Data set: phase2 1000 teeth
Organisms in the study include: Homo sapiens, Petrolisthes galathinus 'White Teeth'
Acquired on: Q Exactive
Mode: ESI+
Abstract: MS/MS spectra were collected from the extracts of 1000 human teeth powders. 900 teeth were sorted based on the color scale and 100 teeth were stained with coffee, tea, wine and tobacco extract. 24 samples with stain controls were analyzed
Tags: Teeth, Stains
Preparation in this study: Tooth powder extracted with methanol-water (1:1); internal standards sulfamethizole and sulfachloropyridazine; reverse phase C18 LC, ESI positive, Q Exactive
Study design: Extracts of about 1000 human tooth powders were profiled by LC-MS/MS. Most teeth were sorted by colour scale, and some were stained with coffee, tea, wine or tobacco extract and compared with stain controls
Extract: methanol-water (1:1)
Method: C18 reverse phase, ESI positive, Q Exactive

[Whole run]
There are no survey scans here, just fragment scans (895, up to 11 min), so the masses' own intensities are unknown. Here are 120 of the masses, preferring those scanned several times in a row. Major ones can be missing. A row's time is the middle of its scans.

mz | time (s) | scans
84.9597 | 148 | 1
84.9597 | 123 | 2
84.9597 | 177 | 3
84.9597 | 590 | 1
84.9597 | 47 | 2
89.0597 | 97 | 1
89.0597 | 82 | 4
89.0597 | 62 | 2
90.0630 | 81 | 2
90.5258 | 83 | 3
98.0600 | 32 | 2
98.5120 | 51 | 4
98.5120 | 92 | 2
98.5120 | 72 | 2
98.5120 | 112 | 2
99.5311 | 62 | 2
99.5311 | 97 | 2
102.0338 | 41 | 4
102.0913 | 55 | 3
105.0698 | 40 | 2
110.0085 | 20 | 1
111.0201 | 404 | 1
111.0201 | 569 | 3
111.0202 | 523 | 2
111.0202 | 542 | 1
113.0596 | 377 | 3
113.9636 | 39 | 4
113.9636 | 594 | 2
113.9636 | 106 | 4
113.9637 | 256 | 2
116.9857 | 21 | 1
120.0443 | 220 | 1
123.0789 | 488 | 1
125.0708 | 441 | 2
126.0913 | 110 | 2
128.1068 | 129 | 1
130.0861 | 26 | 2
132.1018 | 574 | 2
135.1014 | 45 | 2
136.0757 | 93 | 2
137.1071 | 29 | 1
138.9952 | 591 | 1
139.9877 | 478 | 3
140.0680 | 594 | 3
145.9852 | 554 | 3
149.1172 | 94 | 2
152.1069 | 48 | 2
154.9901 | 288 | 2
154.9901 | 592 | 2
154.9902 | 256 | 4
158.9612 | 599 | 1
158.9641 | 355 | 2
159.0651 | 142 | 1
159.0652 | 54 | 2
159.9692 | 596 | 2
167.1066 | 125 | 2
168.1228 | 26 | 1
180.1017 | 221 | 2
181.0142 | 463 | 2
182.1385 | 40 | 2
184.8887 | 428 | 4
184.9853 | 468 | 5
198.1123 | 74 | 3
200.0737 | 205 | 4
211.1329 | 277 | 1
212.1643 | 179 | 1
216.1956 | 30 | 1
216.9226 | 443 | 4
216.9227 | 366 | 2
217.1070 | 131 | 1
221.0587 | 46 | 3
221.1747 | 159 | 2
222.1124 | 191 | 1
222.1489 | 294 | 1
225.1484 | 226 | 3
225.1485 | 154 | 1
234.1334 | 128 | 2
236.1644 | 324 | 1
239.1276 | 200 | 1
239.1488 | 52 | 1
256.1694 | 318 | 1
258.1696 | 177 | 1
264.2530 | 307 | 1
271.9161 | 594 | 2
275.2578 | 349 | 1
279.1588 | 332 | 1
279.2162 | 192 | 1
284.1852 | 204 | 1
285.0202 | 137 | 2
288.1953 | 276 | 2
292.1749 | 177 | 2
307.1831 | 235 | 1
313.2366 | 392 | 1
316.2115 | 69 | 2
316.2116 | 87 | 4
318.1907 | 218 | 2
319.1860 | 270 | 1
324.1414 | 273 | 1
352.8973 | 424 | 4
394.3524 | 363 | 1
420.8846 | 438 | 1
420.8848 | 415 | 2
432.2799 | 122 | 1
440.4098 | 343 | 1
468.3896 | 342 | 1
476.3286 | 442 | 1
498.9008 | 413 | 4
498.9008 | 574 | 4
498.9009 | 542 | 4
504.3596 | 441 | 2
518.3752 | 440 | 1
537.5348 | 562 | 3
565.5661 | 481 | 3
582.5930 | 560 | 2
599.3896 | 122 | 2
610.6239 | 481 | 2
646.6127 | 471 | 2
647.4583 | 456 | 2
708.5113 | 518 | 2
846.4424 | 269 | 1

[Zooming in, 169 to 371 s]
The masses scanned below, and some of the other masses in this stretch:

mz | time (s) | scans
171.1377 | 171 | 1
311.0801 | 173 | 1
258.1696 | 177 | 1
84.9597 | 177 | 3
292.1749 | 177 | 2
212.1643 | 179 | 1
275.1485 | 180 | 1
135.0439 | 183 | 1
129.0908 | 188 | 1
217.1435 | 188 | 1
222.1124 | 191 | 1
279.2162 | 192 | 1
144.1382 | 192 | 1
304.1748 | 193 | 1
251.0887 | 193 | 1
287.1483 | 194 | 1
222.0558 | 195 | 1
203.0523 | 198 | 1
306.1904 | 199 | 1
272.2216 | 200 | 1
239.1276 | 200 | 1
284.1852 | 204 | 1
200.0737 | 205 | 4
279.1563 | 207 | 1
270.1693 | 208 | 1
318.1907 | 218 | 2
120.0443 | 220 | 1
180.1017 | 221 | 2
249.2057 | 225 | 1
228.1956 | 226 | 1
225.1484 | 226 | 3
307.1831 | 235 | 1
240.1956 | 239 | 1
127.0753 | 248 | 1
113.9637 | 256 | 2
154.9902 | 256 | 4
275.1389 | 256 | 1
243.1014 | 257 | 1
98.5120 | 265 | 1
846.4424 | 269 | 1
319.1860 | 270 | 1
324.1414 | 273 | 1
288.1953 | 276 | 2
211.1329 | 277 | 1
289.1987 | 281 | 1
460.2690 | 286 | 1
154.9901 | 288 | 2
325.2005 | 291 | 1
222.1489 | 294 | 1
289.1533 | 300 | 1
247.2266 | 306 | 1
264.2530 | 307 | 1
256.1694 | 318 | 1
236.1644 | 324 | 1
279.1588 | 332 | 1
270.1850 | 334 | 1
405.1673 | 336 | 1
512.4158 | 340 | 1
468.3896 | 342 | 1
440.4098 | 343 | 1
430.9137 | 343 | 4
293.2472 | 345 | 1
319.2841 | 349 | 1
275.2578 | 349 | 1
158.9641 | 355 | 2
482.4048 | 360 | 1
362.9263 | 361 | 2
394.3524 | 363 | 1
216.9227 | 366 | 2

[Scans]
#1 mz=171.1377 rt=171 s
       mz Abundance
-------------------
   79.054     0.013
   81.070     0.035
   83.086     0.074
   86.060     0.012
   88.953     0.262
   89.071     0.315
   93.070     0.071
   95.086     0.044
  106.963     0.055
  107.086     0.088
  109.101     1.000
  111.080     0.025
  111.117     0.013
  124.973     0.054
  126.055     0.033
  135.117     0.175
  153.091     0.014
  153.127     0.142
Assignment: Likely formula C10H18O2 ([M+H]+, ion C10H19O2+). Class: Lactones.
Peaks: m/z 83.086 C6H11+ (C4H8O2 lost); m/z 93.070 C7H9+; m/z 95.086 C7H11+ (C3H8O2 lost); m/z 107.086 C8H11+; m/z 109.101 C8H13+ (C2H6O2 lost); m/z 135.117 C10H15+ (2 H2O lost); m/z 153.127 C10H17O+ (H2O lost)

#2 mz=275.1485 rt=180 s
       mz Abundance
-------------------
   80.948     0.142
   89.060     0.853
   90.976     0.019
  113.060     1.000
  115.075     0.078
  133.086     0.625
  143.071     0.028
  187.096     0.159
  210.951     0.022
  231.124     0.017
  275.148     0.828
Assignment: Ion formula C13H23O6+; adduct and structure open.
Peaks: m/z 89.060 C4H9O2+; m/z 113.060 C6H9O2+; m/z 115.075 C6H11O2+; m/z 133.086 C6H13O3+; m/z 187.096 C9H15O4+ (C4H8O2 lost); m/z 275.148 C13H23O6+ precursor

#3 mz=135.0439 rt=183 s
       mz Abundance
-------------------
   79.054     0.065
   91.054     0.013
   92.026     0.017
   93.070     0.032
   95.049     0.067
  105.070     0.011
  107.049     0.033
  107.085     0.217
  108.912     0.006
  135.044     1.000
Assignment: Ion formula C8H7O2+; adduct and structure open.

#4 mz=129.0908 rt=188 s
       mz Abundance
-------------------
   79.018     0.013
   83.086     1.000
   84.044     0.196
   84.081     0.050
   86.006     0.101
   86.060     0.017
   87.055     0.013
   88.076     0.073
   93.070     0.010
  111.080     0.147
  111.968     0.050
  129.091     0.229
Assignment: Likely formula C7H12O2 ([M+H]+, ion C7H13O2+). Class: Lactones.
Peaks: m/z 83.086 C6H11+ (CH2O2 lost); m/z 111.080 C7H11O+ (H2O lost); m/z 129.091 C7H13O2+ precursor

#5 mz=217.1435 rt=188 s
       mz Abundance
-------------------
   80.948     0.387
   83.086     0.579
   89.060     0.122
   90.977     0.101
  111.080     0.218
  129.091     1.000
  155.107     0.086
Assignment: Ion formula C11H21O4+; adduct and structure open.
Peaks: m/z 83.086 C6H11+; m/z 89.060 C4H9O2+; m/z 111.080 C7H11O+; m/z 129.091 C7H13O2+ (C4H8O2 lost); m/z 155.107 C9H15O2+ (C2H6O2 lost)

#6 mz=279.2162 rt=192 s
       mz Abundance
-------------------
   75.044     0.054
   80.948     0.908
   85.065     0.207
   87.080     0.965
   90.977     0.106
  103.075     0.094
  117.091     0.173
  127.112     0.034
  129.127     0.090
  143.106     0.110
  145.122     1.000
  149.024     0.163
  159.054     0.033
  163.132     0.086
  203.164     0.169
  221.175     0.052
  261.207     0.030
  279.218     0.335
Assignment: Likely formula C14H30O5 ([M+H]+, ion C14H31O5+). Class: Organooxygen compounds.
Peaks: m/z 75.044 C3H7O2+; m/z 85.065 C5H9O+; m/z 87.080 C5H11O+; m/z 103.075 C5H11O2+; m/z 117.091 C6H13O2+; m/z 129.127 C8H17O+; m/z 143.106 C8H15O2+; m/z 145.122 C8H17O2+; m/z 163.132 C8H19O3+; m/z 203.164 C11H23O3+ (C3H8O2 lost); m/z 221.175 C11H25O4+ (C3H6O lost); m/z 279.218 C14H31O5+ precursor
Candidates for C14H30O5 [M+H]+, with the chance of each: 0.24 CCOCC(C)OCC(C)OCC(C)OCC(C)O; 0.03 2-[2-[2-(2-ethoxypropoxy)propoxy]propoxy]propan-1-ol, CCOC(C)COC(C)COC(C)COC(C)CO; 0.73 something else

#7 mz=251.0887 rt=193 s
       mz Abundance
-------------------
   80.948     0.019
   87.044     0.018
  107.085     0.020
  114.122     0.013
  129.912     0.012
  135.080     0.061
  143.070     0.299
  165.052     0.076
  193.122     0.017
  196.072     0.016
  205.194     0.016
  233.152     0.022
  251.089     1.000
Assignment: Tentative composition C11H16NaO5+.
Peaks: m/z 87.044 C4H7O2+; m/z 107.085 C8H11+; m/z 135.080 C9H11O+; m/z 143.070 C7H11O3+; m/z 165.052 C7H10NaO3+ (C4H6O2 lost); m/z 251.089 C11H16NaO5+ precursor
Candidates for C11H16O5 [M+Na]+, with the chance of each: 0.15 C=C(C)C(=O)OCC(O)COC(=O)C(=C)C; 0.04 3-(2-methylprop-2-enoyloxy)propyl 3-oxobutanoate, C=C(C)C(=O)OCCCOC(=O)CC(C)=O; 0.03 C=C(C)C(=O)OCC(CO)OC(=O)C(=C)C; 0.78 something else

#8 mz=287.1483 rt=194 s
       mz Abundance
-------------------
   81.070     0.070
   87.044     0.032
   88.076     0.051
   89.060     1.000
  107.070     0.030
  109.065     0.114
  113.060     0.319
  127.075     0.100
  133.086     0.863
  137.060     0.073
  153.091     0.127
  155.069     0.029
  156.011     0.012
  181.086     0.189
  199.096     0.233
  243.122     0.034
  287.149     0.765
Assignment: Level 4: C14H23O6+.
Peaks: m/z 81.070 C6H9+; m/z 89.060 C4H9O2+; m/z 109.065 C7H9O+; m/z 113.060 C6H9O2+; m/z 127.075 C7H11O2+; m/z 133.086 C6H13O3+; m/z 137.060 C8H9O2+; m/z 153.091 C9H13O2+; m/z 181.086 C10H13O3+; m/z 199.096 C10H15O4+ (C4H8O2 lost); m/z 287.149 C14H23O6+ precursor

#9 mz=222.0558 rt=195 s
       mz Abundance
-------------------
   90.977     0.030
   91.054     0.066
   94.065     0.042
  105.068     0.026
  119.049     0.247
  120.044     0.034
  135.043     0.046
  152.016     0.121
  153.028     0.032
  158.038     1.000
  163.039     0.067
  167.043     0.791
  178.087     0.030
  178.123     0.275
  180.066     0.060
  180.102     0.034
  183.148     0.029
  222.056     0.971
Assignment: Likely formula C9H13NO2S ([M+Na]+, ion C9H13NNaO2S+). Class: Benzene and substituted derivatives. This ion alone may not settle the call.
Peaks: m/z 91.054 C7H7+; m/z 94.065 C6H8N+; m/z 119.049 C8H7O+; m/z 135.043 C8H7O2+; m/z 152.016 C7H6NOS+; m/z 222.056 C9H13NNaO2S+ precursor

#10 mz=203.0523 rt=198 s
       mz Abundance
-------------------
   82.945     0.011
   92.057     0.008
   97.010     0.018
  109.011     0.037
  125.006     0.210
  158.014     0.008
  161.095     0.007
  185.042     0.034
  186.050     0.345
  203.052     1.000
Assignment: C12H10OS, seen as [M+H]+. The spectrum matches Diphenylsulfoxide, c1cccc(S(=O)c2ccccc2)c1 (MSI level 2). (Benzenoids > Benzene and substituted derivatives).
Peaks: m/z 97.010 C5H5S+; m/z 109.011 C6H5S+ (C6H6O lost); m/z 125.006 C6H5OS+ (C6H6 lost); m/z 185.042 C12H9S+ (H2O lost); m/z 186.050 C12H10S+•; m/z 203.052 C12H11OS+ precursor

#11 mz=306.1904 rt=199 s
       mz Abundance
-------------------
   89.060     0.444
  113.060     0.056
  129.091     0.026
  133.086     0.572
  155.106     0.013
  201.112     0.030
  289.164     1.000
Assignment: Tentative composition C14H28NO6+.
Peaks: m/z 89.060 C4H9O2+; m/z 113.060 C6H9O2+; m/z 133.086 C6H13O3+; m/z 289.164 C14H25O6+ (NH3 lost)

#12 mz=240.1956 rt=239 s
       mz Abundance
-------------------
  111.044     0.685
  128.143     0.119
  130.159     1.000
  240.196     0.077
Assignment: Likely formula C14H25NO2 ([M+H]+, ion C14H26NO2+).
Peaks: m/z 111.044 C6H7O2+; m/z 128.143 C8H18N+; m/z 130.159 C8H20N+; m/z 240.196 C14H26NO2+ precursor
Candidates for C14H25NO2 [M+H]+, with the chance of each: 0.45 [5-[(octylamino)methyl]furan-2-yl]methanol, CCCCCCCCNCc1ccc(CO)o1; 0.24 [5-[(dibutylamino)methyl]furan-2-yl]methanol, CCCCN(CCCC)Cc1ccc(CO)o1; 0.04 [5-[[bis(2-methylpropyl)amino]methyl]furan-2-yl]methanol, CC(C)CN(Cc1ccc(CO)o1)CC(C)C; 0.27 something else

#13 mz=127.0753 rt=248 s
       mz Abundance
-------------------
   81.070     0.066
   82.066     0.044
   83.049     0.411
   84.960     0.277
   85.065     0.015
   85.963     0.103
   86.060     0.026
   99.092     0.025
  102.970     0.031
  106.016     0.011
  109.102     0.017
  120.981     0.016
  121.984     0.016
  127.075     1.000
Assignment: Ion formula C7H11O2+; adduct and structure open.
Peaks: m/z 81.070 C6H9+ (CH2O2 lost); m/z 83.049 C5H7O+ (C2H4O lost); m/z 127.075 C7H11O2+ precursor
Candidates for C7H10O2 [M+H]+, with the chance of each: 0.06 ethenyl 3-methylbut-2-enoate, C=COC(=O)C=C(C)C; 0.05 6-heptynoic acid, C#CCCCCC(=O)O; 0.89 something else

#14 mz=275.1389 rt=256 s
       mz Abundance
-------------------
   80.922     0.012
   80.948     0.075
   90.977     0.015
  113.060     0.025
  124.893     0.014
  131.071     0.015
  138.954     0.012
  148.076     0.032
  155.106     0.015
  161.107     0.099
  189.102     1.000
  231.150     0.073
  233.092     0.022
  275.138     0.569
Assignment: Ion formula C15H19N2O3+; adduct and structure open.
Peaks: m/z 161.107 C10H13N2+; m/z 189.102 C11H13N2O+ (C4H6O2 lost); m/z 231.150 C14H19N2O+ (CO2 lost); m/z 275.138 C15H19N2O3+ precursor

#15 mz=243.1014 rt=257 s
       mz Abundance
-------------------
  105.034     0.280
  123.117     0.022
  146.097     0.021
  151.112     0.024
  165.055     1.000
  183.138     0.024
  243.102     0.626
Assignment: Ion formula C15H15O3+; adduct and structure open. Class: Benzene and substituted derivatives.
Peaks: m/z 105.034 C7H5O+; m/z 165.055 C9H9O3+ (C6H6 lost); m/z 243.102 C15H15O3+ precursor

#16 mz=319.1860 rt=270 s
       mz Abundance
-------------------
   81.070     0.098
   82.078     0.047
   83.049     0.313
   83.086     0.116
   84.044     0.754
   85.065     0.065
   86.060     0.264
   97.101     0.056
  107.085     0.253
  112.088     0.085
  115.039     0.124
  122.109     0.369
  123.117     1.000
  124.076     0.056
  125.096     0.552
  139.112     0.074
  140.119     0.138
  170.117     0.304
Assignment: Level 4: C14H26N2O6 | [M+H]+.
Peaks: m/z 81.070 C6H9+; m/z 83.049 C5H7O+; m/z 83.086 C6H11+; m/z 84.044 C4H6NO+; m/z 85.065 C5H9O+; m/z 86.060 C4H8NO+; m/z 97.101 C7H13+; m/z 107.085 C8H11+; m/z 115.039 C5H7O3+; m/z 123.117 C9H15+; m/z 124.076 C7H10NO+; m/z 125.096 C8H13O+; m/z 139.112 C9H15O+; m/z 170.117 C9H16NO2+

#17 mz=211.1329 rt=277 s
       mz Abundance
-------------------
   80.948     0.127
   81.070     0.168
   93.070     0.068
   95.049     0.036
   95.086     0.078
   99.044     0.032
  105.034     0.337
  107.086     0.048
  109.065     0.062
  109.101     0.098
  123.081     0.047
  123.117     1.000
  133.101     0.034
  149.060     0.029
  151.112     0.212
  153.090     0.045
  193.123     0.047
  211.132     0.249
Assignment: Likely formula C12H18O3 ([M+H]+, ion C12H19O3+).
Peaks: m/z 81.070 C6H9+; m/z 93.070 C7H9+; m/z 95.086 C7H11+; m/z 105.034 C7H5O+; m/z 107.086 C8H11+; m/z 109.065 C7H9O+; m/z 109.101 C8H13+; m/z 123.081 C8H11O+ (C4H8O2 lost); m/z 123.117 C9H15+ (C3H4O3 lost); m/z 151.112 C10H15O+ (C2H4O2 lost); m/z 153.090 C9H13O2+ (C3H6O lost); m/z 193.123 C12H17O2+ (H2O lost); m/z 211.132 C12H19O3+ precursor

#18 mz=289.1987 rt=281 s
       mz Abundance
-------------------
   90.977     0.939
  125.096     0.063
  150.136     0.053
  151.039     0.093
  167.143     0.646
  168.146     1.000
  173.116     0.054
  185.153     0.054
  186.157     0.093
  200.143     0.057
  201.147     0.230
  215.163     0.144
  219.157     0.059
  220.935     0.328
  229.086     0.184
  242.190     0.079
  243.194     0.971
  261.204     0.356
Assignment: Tentative composition C18H26NO2+. The selected precursor is its M+1 isotope peak.

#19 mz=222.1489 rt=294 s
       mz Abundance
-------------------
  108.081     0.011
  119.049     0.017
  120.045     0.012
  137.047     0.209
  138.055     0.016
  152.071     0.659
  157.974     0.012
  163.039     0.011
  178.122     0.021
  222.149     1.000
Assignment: Ion formula C13H20NO2+; adduct and structure open. Class: Benzene and substituted derivatives.
Peaks: m/z 137.047 C7H7NO2+•; m/z 152.071 C8H10NO2+ (C5H10 lost); m/z 222.149 C13H20NO2+ precursor

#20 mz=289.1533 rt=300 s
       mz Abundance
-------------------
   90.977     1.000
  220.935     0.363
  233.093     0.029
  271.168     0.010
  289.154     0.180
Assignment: Tentative composition C12H27NaO4P+. Much of the strong signal is not assigned to this ion.

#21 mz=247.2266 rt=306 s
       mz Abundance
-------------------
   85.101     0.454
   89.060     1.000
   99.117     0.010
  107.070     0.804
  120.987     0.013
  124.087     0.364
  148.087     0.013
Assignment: [M+H]+ of C14H30O3; a weak lead is 2-(2-decoxyethoxy)ethanol, CCCCCCCCCCOCCOCCO or something close to it. Class: Organooxygen compounds.
Peaks: m/z 85.101 C6H13+; m/z 107.070 C4H11O3+

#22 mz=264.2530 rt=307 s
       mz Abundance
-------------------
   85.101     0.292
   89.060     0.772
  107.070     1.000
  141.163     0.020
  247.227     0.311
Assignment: Comes out with scan 21, and together they fit one molecule, C14H30O3, as [M+H]+ there and [M+NH4]+ here. That would make the ion C14H34NO3+.
Peaks: m/z 85.101 C6H13+; m/z 107.070 C4H11O3+; m/z 247.227 C14H31O3+ (NH3 lost)
Candidates for C14H30O3 [M+NH4]+, with the chance of each: 0.30 2-(2-decoxyethoxy)ethanol, CCCCCCCCCCOCCOCCO; 0.07 2-[2-(8-methylnonoxy)ethoxy]ethanol, CC(C)CCCCCCCOCCOCCO; 0.63 something else

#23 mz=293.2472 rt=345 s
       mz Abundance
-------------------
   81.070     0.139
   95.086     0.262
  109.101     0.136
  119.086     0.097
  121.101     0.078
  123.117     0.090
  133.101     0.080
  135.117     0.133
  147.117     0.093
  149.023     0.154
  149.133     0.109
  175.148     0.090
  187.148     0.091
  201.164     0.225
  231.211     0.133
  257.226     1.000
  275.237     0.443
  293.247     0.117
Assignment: Likely formula C19H32O2 ([M+H]+, ion C19H33O2+).
Peaks: m/z 81.070 C6H9+; m/z 95.086 C7H11+; m/z 109.101 C8H13+; m/z 119.086 C9H11+; m/z 121.101 C9H13+; m/z 123.117 C9H15+; m/z 133.101 C10H13+; m/z 135.117 C10H15+; m/z 147.117 C11H15+; m/z 149.133 C11H17+; m/z 175.148 C13H19+; m/z 231.211 C17H27+ (C2H6O2 lost); m/z 257.226 C19H29+ (2 H2O lost); m/z 275.237 C19H31O+ (H2O lost); m/z 293.247 C19H33O2+ precursor

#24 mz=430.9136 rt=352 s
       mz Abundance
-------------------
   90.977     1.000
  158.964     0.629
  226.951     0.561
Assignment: Reads as salt cluster ion.

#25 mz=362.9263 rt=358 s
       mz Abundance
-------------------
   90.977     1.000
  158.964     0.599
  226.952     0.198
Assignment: Reads as salt cluster ion.

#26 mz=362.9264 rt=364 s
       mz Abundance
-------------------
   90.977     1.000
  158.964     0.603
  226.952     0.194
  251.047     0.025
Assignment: Reads as salt cluster ion.

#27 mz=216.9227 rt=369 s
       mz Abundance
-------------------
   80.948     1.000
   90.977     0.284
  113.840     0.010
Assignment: Probably not a sample metabolite as such: salt cluster ion, C2H2O4ClNa4+. This scan alone may not settle the call.

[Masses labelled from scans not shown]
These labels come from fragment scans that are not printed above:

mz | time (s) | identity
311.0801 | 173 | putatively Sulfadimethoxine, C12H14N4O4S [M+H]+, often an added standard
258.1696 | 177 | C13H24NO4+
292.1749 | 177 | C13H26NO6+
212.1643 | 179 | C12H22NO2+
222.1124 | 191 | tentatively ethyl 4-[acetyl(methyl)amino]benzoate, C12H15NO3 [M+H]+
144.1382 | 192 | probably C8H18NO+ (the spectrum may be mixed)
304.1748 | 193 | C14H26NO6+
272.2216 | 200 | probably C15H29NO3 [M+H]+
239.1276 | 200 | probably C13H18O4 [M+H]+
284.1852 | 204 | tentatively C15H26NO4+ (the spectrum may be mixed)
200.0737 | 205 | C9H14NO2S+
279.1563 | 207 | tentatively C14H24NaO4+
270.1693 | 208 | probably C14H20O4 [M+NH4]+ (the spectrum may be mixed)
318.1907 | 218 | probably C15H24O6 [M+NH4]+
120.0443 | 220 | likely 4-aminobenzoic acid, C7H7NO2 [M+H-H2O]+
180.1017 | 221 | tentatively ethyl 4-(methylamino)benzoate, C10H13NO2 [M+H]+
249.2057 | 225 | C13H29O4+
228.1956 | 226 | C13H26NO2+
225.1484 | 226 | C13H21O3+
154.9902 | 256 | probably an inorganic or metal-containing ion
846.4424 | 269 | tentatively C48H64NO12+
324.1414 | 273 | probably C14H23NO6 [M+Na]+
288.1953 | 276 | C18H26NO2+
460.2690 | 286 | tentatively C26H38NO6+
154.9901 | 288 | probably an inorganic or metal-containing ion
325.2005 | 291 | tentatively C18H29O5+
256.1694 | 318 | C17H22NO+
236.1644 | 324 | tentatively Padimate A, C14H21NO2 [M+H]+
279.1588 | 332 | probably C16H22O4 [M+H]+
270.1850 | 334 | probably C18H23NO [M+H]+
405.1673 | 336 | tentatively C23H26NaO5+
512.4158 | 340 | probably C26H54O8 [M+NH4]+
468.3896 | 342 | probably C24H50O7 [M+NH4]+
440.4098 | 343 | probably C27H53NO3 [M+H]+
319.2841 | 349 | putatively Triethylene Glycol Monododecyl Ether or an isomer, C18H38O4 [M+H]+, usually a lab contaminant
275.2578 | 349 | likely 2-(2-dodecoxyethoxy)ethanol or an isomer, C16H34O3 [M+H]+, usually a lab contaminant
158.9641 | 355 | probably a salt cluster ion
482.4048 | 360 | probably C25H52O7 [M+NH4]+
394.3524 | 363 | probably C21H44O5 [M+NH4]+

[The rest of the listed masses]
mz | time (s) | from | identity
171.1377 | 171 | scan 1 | probably C10H18O2 [M+H]+
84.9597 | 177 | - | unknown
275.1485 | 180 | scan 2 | C13H23O6+
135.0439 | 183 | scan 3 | probably C8H7O2+
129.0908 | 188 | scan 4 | probably C7H12O2 [M+H]+
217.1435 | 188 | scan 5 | C11H21O4+
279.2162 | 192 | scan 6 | probably C14H30O5 [M+H]+
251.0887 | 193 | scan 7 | tentatively C11H16NaO5+
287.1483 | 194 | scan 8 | C14H23O6+
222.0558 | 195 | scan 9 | probably C9H13NO2S [M+Na]+
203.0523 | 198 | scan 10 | putatively Diphenylsulfoxide, C12H10OS [M+H]+, usually a lab contaminant
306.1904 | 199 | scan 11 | tentatively C14H28NO6+
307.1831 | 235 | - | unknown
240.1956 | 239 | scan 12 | probably C14H25NO2 [M+H]+
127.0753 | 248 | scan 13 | C7H11O2+
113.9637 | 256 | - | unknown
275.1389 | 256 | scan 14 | C15H19N2O3+
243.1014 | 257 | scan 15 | C15H15O3+
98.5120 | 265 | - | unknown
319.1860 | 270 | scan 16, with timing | probably [M+NH4]+ of the molecule that gives 324.1414 (C14H23NO6)
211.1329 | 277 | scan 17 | probably C12H18O3 [M+H]+
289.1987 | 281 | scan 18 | perhaps an isotope peak of C18H26NO2+
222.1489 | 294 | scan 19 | C13H20NO2+
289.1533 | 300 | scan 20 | tentatively C12H27NaO4P+ (the spectrum may be mixed)
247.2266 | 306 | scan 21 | tentatively 2-(2-decoxyethoxy)ethanol or an isomer, C14H30O3 [M+H]+, usually a lab contaminant
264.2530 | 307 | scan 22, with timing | probably [M+NH4]+ of the molecule that gives 247.2266 (tentatively 2-(2-decoxyethoxy)ethanol or an isomer), usually a lab contaminant
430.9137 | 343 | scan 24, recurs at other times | probably a salt cluster ion (perhaps background, or a peak's tail)
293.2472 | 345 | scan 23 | probably C19H32O2 [M+H]+
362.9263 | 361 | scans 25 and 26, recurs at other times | probably a salt cluster ion (perhaps background, or a peak's tail)
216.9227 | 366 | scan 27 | probably a salt cluster ion

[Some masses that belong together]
- At 273 s, 2 masses probably come from one molecule, C14H23NO6: 324.1414 [M+Na]+ and 319.1860 [M+NH4]+.
- At 306 s, 2 masses probably come from one molecule, tentatively 2-(2-decoxyethoxy)ethanol or an isomer (C14H30O3), usually a lab contaminant: 247.2266 [M+H]+ and 264.2530 [M+NH4]+.